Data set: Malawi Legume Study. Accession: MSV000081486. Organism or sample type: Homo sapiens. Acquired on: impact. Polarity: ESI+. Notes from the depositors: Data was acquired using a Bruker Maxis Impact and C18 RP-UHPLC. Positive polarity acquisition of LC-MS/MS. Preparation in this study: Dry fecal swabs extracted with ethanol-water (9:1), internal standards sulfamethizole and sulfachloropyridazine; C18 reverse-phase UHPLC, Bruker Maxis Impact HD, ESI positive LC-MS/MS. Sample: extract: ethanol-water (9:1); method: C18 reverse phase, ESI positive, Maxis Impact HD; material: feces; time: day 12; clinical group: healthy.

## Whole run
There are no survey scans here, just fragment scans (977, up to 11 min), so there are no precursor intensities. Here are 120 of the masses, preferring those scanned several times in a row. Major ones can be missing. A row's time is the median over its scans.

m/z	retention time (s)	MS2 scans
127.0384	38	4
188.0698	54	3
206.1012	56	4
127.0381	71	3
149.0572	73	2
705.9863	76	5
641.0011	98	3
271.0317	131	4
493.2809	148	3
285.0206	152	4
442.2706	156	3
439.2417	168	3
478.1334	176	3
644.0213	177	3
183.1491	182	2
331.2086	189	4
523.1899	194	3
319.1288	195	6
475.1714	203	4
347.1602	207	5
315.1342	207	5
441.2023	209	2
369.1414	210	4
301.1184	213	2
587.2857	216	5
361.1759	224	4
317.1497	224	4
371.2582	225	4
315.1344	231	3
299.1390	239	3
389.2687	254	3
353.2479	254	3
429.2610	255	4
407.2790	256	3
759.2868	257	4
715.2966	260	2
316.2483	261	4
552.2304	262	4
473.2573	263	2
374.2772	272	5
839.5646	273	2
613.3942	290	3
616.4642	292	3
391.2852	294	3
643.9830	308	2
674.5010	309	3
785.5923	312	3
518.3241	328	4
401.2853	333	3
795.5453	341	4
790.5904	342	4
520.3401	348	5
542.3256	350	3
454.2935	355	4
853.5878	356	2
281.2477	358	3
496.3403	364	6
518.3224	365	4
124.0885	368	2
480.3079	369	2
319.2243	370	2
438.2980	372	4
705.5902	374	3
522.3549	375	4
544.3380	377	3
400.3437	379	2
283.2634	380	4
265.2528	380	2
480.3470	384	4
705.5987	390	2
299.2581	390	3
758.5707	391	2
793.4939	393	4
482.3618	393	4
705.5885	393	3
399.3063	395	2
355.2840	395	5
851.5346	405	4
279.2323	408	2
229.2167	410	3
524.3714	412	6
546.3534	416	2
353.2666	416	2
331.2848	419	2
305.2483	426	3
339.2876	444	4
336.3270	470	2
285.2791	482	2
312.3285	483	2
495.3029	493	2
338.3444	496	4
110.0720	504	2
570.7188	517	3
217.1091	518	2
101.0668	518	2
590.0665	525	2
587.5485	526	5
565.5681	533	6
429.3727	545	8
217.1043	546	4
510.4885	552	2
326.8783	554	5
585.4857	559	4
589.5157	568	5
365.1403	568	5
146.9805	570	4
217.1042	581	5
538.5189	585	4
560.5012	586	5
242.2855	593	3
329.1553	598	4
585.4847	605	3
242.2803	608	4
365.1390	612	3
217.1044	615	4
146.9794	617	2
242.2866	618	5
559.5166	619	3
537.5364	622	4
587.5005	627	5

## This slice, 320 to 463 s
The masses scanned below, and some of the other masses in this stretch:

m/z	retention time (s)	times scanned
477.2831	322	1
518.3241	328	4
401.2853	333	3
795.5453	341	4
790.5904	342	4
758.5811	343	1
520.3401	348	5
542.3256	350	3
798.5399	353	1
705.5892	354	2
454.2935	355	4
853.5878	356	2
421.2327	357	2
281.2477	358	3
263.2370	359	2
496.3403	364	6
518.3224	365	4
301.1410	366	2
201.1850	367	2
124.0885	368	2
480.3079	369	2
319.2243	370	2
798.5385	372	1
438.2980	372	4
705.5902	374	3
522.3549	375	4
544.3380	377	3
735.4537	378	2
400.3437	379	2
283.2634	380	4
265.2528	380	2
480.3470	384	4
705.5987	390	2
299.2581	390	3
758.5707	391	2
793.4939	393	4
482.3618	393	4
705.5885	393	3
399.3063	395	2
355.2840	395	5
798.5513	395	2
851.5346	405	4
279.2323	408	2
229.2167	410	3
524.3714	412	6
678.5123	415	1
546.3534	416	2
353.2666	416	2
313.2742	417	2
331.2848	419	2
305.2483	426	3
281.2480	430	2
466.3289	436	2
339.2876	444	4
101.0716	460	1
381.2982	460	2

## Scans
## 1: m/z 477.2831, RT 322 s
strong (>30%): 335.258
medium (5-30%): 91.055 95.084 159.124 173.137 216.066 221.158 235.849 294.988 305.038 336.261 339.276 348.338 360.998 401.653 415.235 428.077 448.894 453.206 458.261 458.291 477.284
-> Small ions: 91.055 C7H7+.

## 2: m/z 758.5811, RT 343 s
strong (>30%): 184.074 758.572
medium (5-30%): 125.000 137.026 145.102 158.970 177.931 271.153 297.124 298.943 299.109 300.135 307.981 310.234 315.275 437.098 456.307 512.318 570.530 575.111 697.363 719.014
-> Ion formula probably C41H81N3O7P+.

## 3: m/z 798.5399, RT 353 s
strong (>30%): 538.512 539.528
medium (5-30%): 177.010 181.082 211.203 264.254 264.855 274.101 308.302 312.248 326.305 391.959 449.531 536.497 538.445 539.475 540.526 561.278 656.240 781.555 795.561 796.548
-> A weak lead: SHexCer 34:0;O3, C40H79NO12S, [M+H]+. Confidence 0.58.
Assigned peaks:
326.305 C20H40NO2+
538.445 C32H60NO5+

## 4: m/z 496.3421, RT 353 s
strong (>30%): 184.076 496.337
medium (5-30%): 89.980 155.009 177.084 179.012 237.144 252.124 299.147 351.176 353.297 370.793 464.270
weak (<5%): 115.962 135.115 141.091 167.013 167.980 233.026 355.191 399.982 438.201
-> The ion is C24H51NO7P+. A better scan would help confirm this. Confidence 0.97.
Assigned peaks:
141.091 C8H13O2+
184.076 C12H10NO+
496.337 precursor

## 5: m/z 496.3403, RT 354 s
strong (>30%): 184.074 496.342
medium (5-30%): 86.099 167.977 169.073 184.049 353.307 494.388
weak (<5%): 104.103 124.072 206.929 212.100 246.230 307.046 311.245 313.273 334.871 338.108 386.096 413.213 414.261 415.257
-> The ion is C24H51NO7P+.

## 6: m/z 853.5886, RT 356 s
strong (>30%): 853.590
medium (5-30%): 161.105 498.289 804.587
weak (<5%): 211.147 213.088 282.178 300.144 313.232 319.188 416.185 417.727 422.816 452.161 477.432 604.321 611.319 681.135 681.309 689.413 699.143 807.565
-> Ion formula probably C42H86NaO15+. Another ion of the same compound would help confirm this.

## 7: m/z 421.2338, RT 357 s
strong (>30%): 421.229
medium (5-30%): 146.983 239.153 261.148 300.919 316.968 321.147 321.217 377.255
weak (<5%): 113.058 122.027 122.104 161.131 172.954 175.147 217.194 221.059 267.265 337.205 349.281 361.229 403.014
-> Ion formula probably C18H39NaO7P+.

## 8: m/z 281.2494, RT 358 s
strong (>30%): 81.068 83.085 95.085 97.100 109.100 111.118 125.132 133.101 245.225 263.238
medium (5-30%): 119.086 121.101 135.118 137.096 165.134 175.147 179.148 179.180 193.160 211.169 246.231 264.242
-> Mass differences fit H2O to 263.238. Small ions: 137.096 C9H13O+.

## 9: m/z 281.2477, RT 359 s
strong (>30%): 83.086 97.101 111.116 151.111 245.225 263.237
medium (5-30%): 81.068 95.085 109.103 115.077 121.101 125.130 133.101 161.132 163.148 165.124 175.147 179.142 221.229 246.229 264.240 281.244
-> C18H33O2+; most likely C18H32O2 as [M+H]+. No structure assigned. Confidence 0.83. Likely class: Fatty Acyls.
Assigned peaks:
83.086 C6H11+
95.085 C7H11+
97.101 C7H13+
111.116 C8H15+
121.101 C9H13+
133.101 C10H13+
151.111 C10H15O+
163.148 C12H19+
179.142 C12H19O+
245.225 C18H29+ (loss of 2 H2O)
263.237 C18H31O+ (loss of H2O)
281.244 precursor

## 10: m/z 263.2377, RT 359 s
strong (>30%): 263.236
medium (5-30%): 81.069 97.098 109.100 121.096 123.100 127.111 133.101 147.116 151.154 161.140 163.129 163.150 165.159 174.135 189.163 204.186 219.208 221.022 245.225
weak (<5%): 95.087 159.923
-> Elutes with scan 9, and the two masses fit one molecule, C18H32O2, as [M+H]+ there and [M+H-H2O]+ here. So this ion is probably C18H31O+.

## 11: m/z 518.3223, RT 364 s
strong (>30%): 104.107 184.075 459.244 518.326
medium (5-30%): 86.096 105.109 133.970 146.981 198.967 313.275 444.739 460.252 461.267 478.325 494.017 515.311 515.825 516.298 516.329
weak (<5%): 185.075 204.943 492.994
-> Small ions: 104.107 C5H14NO+, 86.096 C5H12N+. Possible markers: 104.107 (choline).

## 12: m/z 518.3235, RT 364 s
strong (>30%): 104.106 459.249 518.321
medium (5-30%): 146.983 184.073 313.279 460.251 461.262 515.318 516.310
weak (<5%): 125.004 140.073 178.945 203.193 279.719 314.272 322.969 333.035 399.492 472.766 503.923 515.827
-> A weak lead: LPC 16:0, C24H50NO7P, [M+Na]+. Confidence 0.57.
Assigned peaks:
104.106 C5H14NO+
459.249 C21H41NaO7P+ (loss of C3H9N)
461.262 C21H43NaO7P+ (loss of C3H7N)
518.321 precursor

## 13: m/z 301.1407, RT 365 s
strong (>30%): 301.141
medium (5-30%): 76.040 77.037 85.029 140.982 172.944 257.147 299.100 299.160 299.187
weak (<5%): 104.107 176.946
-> Ion formula probably C16H22NaO4+.

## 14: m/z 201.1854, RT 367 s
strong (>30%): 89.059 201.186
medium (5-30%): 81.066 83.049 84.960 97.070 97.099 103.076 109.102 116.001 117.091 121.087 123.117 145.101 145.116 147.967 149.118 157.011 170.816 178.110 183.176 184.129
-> C12H25O2+; most likely C12H24O2 as [M+H]+. No structure assigned.

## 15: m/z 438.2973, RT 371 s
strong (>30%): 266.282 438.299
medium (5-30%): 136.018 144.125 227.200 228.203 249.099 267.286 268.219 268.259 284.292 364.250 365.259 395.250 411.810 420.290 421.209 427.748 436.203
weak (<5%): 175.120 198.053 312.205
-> Ion formula probably C21H45NO6P+.

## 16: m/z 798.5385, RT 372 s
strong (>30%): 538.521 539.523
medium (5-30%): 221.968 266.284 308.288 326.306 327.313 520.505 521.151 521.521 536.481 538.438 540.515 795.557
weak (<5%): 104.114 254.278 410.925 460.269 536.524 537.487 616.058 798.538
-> Likely the lipid SHexCer 34:0;O3 (C40H79NO12S, [M+H]+). Confidence 0.74.
Assigned peaks:
266.284 C18H36N+
326.306 C20H40NO2+
520.505 C34H66NO2+
536.481 C37H62NO+
536.524 C35H70NS+
537.487 C34H65O4+
538.521 C34H68NO3+
798.538 precursor

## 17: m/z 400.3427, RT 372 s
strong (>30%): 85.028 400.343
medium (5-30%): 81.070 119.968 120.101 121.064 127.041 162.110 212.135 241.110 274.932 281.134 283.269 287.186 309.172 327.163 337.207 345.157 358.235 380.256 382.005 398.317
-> Ion formula probably C23H46NO4+.

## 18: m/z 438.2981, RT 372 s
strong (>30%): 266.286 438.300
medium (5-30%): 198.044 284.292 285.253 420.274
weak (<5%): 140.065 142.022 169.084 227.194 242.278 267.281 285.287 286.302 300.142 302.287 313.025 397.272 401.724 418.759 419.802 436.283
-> The ion is C21H45NO6P+.

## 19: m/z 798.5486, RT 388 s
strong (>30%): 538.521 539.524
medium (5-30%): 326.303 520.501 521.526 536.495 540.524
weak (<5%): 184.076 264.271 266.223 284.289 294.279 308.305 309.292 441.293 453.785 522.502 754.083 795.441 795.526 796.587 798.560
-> Likely the lipid PI-Cer 34:0;O3 (C40H80NO12P, [M+H]+). Confidence 0.80.
Assigned peaks:
294.279 C19H36NO+
326.303 C20H40NO2+
521.526 C35H69O2+
522.502 C37H64N+
538.521 C34H68NO3+

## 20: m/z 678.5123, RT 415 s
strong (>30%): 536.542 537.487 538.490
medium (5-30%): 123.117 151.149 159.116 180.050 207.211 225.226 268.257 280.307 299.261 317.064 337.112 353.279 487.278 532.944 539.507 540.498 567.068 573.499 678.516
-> Small ions: 159.116 C12H15+, 123.117 C9H15+.

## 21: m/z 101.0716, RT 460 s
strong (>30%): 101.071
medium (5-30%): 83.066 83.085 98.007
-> Ion formula probably C4H9N2O+. A better scan would help confirm this.

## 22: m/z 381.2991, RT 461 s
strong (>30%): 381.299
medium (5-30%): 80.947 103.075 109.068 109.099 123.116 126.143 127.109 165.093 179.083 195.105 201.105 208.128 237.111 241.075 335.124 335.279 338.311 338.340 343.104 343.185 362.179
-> Ion formula probably C23H41O4+. A better scan would help confirm this.

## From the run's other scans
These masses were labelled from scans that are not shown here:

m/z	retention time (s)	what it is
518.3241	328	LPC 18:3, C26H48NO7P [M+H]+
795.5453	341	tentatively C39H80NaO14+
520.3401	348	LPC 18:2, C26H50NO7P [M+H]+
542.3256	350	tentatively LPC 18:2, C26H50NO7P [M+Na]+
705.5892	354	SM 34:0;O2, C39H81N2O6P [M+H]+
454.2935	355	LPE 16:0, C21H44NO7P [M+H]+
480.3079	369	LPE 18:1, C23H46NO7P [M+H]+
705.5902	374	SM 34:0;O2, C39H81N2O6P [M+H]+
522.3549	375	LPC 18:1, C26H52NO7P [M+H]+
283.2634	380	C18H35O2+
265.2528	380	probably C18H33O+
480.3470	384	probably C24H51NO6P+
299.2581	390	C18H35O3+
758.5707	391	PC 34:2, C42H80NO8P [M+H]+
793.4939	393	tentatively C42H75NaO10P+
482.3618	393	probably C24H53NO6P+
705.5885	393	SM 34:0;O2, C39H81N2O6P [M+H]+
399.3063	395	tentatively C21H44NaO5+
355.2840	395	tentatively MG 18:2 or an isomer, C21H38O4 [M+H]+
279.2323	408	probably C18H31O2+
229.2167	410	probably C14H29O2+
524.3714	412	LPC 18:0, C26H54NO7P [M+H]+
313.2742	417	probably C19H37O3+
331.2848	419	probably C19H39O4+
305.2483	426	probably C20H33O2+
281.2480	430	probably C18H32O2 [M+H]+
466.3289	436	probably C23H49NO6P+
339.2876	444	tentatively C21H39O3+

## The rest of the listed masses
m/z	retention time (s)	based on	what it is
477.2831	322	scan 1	unlabelled
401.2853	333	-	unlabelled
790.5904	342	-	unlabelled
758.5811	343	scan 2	tentatively C41H81N3O7P+
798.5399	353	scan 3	tentatively SHexCer 34:0;O3, C40H79NO12S [M+H]+
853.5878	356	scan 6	tentatively C42H86NaO15+
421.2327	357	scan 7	tentatively C18H39NaO7P+
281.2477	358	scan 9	probably C18H32O2 [M+H]+
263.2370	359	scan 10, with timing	probably [M+H-H2O]+ of the molecule that gives 281.2477 (C18H32O2)
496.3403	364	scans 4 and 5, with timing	probably [M+H]+ of the molecule that gives 518.3224 (tentatively LPC 16:0)
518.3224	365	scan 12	tentatively LPC 16:0, C24H50NO7P [M+Na]+
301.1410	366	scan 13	tentatively C16H22NaO4+
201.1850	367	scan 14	probably C12H24O2 [M+H]+
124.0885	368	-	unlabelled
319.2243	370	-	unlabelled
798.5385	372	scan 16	likely SHexCer 34:0;O3, C40H79NO12S [M+H]+
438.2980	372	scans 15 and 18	tentatively C21H45NO6P+
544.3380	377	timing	probably [M+Na]+ of the molecule that gives 522.3549 (LPC 18:1)
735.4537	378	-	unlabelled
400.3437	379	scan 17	tentatively C23H46NO4+
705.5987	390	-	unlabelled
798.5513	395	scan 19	likely PI-Cer 34:0;O3, C40H80NO12P [M+H]+
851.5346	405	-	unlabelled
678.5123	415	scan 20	unlabelled
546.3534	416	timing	probably [M+Na]+ of the molecule that gives 524.3714 (LPC 18:0)
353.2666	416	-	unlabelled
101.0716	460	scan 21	tentatively C4H9N2O+
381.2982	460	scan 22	tentatively C23H41O4+

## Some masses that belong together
- At 358 s, 2 masses probably come from one molecule, C18H32O2: 281.2477 [M+H]+ and 263.2370 [M+H-H2O]+.
- At 365 s, 2 masses probably come from one molecule, tentatively LPC 16:0 (C24H50NO7P): 518.3224 [M+Na]+ and 496.3403 [M+H]+.
- At 375 s, 2 masses probably come from one molecule, LPC 18:1 (C26H52NO7P): 522.3549 [M+H]+ and 544.3380 [M+Na]+.
- At 412 s, 2 masses probably come from one molecule, LPC 18:0 (C26H54NO7P): 524.3714 [M+H]+ and 546.3534 [M+Na]+.